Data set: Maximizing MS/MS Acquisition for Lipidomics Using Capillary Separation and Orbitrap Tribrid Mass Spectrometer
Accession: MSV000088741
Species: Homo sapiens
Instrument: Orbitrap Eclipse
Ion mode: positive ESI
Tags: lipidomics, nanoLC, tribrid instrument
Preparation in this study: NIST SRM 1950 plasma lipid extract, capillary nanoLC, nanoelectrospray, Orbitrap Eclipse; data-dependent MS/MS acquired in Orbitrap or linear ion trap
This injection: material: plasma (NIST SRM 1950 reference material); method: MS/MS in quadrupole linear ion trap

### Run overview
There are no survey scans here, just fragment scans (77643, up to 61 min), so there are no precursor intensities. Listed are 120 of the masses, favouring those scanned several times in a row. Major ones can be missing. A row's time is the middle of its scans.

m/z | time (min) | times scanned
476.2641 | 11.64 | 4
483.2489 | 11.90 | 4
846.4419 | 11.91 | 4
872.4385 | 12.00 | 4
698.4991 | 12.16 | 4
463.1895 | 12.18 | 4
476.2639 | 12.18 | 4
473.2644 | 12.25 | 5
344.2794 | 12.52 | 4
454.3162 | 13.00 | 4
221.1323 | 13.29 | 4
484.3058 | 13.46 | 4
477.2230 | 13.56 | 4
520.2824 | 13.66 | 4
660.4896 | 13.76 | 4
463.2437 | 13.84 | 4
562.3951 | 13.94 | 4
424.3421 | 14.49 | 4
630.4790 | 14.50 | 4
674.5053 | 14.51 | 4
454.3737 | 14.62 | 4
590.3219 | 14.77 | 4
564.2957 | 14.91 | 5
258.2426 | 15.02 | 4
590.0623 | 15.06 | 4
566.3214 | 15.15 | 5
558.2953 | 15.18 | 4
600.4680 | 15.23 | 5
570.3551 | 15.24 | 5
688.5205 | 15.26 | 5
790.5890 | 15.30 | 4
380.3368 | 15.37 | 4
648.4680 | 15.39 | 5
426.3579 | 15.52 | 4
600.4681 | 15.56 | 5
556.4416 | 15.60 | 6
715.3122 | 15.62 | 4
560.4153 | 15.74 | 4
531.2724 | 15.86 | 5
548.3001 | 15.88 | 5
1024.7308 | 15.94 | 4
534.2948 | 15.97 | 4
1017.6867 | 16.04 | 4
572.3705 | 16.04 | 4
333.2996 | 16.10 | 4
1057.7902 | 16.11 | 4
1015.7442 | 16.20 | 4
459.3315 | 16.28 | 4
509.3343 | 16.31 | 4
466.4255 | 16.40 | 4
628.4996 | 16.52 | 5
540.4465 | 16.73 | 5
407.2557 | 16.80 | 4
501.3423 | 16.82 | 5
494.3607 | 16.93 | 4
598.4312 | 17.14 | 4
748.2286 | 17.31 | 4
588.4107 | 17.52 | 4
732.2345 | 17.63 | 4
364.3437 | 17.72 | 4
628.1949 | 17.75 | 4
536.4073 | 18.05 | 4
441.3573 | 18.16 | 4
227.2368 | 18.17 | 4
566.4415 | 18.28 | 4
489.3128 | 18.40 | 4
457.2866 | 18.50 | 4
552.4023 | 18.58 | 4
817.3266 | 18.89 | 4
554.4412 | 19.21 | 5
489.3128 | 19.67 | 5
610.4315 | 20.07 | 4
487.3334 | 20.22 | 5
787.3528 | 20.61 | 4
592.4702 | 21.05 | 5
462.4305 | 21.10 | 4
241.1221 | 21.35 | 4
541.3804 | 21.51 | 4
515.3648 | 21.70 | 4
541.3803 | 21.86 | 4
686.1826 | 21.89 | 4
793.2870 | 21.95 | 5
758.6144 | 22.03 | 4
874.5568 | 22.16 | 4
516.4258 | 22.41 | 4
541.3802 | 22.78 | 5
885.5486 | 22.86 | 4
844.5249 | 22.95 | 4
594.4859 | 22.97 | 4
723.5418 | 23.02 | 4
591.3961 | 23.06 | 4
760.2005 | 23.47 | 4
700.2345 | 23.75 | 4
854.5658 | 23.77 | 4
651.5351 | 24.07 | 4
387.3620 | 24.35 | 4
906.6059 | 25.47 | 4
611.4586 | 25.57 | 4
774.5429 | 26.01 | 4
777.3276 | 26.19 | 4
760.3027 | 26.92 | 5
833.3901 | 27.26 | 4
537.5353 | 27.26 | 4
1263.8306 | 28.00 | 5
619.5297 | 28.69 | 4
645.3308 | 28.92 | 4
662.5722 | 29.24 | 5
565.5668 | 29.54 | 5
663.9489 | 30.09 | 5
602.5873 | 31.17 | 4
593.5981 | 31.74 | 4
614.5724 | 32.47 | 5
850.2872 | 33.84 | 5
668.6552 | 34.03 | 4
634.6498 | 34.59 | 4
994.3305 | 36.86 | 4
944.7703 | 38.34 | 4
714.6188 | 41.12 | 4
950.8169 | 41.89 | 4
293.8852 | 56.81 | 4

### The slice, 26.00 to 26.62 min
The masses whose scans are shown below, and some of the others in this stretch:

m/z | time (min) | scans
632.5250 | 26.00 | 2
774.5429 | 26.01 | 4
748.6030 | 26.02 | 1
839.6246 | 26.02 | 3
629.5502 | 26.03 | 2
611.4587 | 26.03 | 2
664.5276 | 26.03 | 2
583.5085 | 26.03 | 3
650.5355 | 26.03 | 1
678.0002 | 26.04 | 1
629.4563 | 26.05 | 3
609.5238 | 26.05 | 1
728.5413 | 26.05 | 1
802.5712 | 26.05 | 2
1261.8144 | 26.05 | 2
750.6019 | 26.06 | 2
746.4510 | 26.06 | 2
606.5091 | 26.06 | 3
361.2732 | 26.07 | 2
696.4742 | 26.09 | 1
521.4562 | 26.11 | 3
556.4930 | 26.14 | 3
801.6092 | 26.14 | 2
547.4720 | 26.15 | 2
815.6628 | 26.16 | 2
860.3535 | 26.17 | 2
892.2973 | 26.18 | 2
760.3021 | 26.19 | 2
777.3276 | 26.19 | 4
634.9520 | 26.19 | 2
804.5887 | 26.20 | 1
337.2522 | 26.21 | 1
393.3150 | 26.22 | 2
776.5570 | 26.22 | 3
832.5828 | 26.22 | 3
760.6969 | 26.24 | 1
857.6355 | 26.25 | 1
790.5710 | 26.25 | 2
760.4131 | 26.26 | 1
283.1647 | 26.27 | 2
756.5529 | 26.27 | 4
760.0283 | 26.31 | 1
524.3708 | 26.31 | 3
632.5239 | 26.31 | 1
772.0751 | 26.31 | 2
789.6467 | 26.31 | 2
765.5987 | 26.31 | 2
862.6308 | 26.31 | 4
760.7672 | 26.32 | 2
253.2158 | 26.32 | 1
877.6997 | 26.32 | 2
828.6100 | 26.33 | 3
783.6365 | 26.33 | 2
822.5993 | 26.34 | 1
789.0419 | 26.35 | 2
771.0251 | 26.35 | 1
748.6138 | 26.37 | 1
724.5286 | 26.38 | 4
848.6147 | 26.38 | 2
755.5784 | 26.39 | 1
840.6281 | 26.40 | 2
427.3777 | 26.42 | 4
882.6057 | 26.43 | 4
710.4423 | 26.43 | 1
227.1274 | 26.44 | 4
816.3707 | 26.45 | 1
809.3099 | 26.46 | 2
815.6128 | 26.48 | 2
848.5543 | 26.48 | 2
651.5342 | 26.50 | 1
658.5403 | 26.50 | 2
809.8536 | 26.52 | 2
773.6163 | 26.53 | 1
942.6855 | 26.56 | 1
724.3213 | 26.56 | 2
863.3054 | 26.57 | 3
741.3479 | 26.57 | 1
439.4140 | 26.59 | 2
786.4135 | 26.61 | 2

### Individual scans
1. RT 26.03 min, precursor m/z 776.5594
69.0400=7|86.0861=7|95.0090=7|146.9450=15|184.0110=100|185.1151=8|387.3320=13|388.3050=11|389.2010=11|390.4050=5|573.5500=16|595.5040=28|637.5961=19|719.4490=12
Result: Ion formula probably C45H79NO7P+. This scan alone may not settle the call. Much of the strong signal is not assigned to this ion.

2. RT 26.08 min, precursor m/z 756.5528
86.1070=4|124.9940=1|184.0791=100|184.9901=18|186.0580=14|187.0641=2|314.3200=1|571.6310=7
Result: Composition C42H79NO8P+; not identified further. This scan alone may not settle the call. Much of the strong signal is not assigned to this ion.

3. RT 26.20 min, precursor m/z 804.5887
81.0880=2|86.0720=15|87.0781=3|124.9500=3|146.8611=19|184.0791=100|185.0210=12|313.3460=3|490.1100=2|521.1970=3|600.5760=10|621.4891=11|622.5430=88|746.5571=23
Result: Ion formula probably C45H84NNaO7P+. This ion alone may not settle the call.

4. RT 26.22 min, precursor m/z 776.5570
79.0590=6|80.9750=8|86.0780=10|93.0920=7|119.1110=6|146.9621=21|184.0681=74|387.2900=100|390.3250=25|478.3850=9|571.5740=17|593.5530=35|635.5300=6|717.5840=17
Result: Ion formula probably C45H79NO7P+.
Peaks:
- 593.5530 C41H71NO+•

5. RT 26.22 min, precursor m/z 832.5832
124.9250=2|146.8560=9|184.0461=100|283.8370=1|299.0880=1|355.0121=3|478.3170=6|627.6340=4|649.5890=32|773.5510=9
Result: Ion formula probably C48H83NO8P+. This scan alone may not settle the call.

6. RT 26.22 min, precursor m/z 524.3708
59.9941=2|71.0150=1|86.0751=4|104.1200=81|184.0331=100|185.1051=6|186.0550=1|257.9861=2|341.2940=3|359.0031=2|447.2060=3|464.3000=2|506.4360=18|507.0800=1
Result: Composition C26H55NO7P+; not identified further. This scan alone may not settle the call. Much of the strong signal is not assigned to this ion.

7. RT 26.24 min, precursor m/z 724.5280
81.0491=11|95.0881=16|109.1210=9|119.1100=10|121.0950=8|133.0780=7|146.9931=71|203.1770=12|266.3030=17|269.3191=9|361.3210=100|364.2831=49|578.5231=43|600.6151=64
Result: Ion formula probably C41H75NO7P+. This scan alone may not settle the call.

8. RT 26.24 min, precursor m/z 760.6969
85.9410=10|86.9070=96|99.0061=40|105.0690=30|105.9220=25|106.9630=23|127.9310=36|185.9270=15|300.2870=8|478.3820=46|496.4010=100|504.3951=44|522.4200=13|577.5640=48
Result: Ion formula probably C52H90NO2+. Much of the strong signal is not assigned to this ion.

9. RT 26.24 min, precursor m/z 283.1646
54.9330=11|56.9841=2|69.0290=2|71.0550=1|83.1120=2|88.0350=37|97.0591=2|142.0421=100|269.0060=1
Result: Ion formula probably C14H23N2O4+. This scan alone may not settle the call.

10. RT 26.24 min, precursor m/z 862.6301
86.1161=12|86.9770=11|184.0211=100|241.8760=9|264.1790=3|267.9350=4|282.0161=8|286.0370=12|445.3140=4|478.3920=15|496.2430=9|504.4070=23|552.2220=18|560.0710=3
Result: Ion formula probably C50H89NO8P+. This scan alone may not settle the call.

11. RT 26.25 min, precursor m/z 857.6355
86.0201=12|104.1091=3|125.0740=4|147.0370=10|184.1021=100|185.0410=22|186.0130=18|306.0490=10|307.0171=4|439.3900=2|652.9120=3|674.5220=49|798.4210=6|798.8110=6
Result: Ion formula probably C45H91N2NaO9P+. This ion alone may not settle the call.
Peaks:
- 86.0201 CH5NNaO2+
- 147.0370 C2H8N2NaO4+
- 185.0410 C6H10NaO5+

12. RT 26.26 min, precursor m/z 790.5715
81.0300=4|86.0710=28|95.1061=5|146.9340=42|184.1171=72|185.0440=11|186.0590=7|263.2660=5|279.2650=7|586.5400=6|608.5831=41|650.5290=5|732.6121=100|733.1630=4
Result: Ion formula probably C44H82NNaO7P+. This scan alone may not settle the call. Much of the strong signal is not assigned to this ion.

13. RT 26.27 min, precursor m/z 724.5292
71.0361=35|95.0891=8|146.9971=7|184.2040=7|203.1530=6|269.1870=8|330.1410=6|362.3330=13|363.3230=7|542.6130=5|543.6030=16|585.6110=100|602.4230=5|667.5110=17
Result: Ion formula probably C41H75NO7P+. This scan alone may not settle the call. Much of the strong signal is not assigned to this ion.

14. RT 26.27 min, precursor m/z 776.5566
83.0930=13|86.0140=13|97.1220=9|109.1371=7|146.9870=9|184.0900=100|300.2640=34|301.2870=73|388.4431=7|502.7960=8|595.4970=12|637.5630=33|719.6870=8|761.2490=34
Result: Ion formula probably C45H79NO7P+. This scan alone may not settle the call.

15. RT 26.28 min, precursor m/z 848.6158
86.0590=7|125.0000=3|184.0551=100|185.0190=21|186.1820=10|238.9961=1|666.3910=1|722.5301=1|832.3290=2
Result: Ion formula probably C49H87NO8P+. Much of the strong signal is not assigned to this ion.

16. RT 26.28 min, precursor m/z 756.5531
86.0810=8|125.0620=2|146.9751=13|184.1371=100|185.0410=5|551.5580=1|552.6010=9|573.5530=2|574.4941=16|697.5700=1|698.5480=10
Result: Probably PC 34:3, C42H78NO8P, as [M+H]+. This scan alone may not settle the call.
Peaks:
- 574.4941 C33H69NO4P+
- 698.5480 C40H77NO6P+ loss of C2H2O2

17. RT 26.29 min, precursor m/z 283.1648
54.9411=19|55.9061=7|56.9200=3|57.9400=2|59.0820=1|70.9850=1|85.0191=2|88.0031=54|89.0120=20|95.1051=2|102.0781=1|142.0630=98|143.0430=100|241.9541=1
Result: Ion formula probably C14H23N2O4+. This scan alone may not settle the call.

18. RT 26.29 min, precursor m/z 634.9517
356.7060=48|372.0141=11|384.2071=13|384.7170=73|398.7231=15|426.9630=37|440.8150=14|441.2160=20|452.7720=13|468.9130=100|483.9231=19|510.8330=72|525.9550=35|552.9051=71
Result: Likely inorganic or metal-containing ion.

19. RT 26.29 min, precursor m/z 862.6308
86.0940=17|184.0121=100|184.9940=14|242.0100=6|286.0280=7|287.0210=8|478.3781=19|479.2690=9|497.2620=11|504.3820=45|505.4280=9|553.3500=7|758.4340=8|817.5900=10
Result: Ion C50H89NO8P+, likely [M+H]+ of C50H88NO8P; structure open. This scan alone may not settle the call.

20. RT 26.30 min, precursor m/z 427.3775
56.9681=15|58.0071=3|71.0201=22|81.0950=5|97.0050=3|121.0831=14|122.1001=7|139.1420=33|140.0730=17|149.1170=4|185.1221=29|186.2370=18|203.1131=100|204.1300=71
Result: Ion formula probably C26H51O4+. This scan alone may not settle the call. Much of the strong signal is not assigned to this ion.

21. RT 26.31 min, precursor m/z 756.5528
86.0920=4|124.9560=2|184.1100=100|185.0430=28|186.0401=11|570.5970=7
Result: A weak lead: PC 34:3, C42H79NO8P, [M]+.
Peaks:
- 184.1100 C6H19NO3P+
- 185.0430 C8H9O5+
- 186.0401 C7H8NO5+
- 570.5970 C40H76N+

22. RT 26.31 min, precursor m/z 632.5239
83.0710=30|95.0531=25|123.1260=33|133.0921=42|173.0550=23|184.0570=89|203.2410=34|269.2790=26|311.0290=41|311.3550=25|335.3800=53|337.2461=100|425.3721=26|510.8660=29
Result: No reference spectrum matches. No confident formula.

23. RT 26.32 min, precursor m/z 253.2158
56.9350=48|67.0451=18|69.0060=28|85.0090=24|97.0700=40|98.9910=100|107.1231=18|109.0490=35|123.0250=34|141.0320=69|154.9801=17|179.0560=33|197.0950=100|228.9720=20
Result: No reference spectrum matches. No confident formula.

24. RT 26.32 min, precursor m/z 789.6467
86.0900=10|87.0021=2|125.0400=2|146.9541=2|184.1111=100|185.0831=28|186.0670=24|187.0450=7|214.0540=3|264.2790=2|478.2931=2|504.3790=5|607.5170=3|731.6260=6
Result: Ion formula probably C44H90N2O7P+. This scan alone may not settle the call.
Peaks:
- 184.1111 C13H14N+
- 504.3790 C27H55NO5P+

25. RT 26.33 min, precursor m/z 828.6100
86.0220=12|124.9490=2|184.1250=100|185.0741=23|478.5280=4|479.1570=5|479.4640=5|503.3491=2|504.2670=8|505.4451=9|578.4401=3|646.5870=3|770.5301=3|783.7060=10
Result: A weak lead: PC 38:3;O, C46H86NO9P, [M+H]+. This ion alone may not settle the call.
Peaks:
- 505.4451 C29H61O6+

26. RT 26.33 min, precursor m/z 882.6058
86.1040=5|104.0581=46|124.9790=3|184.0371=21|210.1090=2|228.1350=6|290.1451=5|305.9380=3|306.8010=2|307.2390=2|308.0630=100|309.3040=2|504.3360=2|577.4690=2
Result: Ion formula probably C45H89NO13P+. This scan alone may not settle the call.

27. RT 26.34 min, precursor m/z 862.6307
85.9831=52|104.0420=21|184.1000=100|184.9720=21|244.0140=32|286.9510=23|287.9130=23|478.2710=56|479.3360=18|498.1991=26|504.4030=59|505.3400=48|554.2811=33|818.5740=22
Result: Ion formula probably C50H89NO8P+. This scan alone may not settle the call.

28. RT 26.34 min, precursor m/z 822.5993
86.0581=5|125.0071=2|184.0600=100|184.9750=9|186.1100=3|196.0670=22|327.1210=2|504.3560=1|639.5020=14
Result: Ion formula probably C47H85NO8P+.
Peaks:
- 184.0600 C8H10NO4+

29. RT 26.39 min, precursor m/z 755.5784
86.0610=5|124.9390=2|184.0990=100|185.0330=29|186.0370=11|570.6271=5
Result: Ion formula probably C45H80NaO7+. This ion alone may not settle the call. Much of the strong signal is not assigned to this ion.

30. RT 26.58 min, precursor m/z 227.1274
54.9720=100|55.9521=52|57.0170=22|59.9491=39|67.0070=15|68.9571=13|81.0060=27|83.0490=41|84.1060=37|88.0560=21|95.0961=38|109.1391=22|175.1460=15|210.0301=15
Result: Ion formula probably C12H19O4+. This scan alone may not settle the call. Much of the strong signal is not assigned to this ion.

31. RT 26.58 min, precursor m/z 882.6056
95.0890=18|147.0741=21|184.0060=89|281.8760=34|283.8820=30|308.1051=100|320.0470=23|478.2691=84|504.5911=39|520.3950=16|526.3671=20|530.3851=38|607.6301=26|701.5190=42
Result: Ion formula probably C45H89NO13P+. This scan alone may not settle the call.
Peaks:
- 308.1051 C22H14NO+
- 478.2691 C26H41NO5P+
- 701.5190 C39H73O10+

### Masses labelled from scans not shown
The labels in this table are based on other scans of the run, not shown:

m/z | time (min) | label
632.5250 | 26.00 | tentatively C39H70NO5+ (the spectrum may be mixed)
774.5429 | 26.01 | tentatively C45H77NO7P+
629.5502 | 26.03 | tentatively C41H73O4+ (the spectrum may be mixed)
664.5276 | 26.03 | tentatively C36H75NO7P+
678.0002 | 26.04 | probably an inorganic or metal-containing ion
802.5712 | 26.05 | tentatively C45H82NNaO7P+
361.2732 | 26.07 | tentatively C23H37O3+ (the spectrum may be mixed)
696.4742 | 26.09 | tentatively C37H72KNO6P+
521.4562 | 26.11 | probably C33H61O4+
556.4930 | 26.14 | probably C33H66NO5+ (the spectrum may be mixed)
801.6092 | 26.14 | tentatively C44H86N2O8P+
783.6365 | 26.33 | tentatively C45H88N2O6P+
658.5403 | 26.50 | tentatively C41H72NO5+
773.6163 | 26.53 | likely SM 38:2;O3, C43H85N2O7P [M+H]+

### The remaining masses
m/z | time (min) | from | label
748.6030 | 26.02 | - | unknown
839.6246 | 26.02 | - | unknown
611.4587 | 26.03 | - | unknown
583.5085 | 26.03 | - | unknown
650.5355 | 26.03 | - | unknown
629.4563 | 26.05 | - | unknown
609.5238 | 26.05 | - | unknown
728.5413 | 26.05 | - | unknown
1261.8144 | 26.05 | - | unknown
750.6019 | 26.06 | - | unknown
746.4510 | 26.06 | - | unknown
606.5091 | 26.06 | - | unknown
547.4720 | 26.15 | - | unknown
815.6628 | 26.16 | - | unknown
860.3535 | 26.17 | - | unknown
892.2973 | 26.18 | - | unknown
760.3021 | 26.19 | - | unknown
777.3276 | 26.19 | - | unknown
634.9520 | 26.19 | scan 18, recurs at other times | probably an inorganic or metal-containing ion (perhaps background, or a peak's tail)
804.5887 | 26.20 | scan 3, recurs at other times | tentatively C45H84NNaO7P+ (perhaps background, or a peak's tail)
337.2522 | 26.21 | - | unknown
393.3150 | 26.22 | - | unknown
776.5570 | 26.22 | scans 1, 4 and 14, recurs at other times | tentatively C45H79NO7P+ (the spectrum may be mixed) (perhaps background, or a peak's tail)
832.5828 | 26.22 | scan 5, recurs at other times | tentatively C48H83NO8P+ (perhaps background, or a peak's tail)
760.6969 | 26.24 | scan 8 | tentatively C52H90NO2+ (the spectrum may be mixed)
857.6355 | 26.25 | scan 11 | tentatively C45H91N2NaO9P+
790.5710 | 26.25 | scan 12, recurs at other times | tentatively C44H82NNaO7P+ (the spectrum may be mixed) (perhaps background, or a peak's tail)
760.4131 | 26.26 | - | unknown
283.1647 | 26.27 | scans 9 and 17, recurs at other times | tentatively C14H23N2O4+ (perhaps background, or a peak's tail)
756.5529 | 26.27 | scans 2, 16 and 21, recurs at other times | likely PC 34:3, C42H78NO8P [M+H]+ (perhaps background, or a peak's tail)
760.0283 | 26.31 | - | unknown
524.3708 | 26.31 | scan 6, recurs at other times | probably C26H55NO7P+ (the spectrum may be mixed) (perhaps background, or a peak's tail)
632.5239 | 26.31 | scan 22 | unknown
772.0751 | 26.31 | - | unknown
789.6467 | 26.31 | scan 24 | tentatively C44H90N2O7P+
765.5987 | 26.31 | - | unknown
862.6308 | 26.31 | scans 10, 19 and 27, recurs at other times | probably C50H88NO8P [M+H]+ (perhaps background, or a peak's tail)
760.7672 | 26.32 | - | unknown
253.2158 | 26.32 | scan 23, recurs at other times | unknown (perhaps background, or a peak's tail)
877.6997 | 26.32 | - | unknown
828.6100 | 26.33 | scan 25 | tentatively PC 38:3;O, C46H86NO9P [M+H]+
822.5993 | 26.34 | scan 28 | tentatively C47H85NO8P+
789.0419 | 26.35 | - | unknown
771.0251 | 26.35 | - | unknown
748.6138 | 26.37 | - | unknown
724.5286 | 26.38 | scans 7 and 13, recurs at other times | tentatively C41H75NO7P+ (perhaps background, or a peak's tail)
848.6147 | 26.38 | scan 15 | tentatively C49H87NO8P+ (the spectrum may be mixed)
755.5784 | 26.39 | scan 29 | tentatively C45H80NaO7+ (the spectrum may be mixed)
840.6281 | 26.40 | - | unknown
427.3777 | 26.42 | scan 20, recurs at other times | tentatively C26H51O4+ (the spectrum may be mixed) (perhaps background, or a peak's tail)
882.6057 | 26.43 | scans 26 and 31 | tentatively C45H89NO13P+
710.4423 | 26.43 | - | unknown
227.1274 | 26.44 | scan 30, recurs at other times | tentatively C12H19O4+ (the spectrum may be mixed) (perhaps background, or a peak's tail)
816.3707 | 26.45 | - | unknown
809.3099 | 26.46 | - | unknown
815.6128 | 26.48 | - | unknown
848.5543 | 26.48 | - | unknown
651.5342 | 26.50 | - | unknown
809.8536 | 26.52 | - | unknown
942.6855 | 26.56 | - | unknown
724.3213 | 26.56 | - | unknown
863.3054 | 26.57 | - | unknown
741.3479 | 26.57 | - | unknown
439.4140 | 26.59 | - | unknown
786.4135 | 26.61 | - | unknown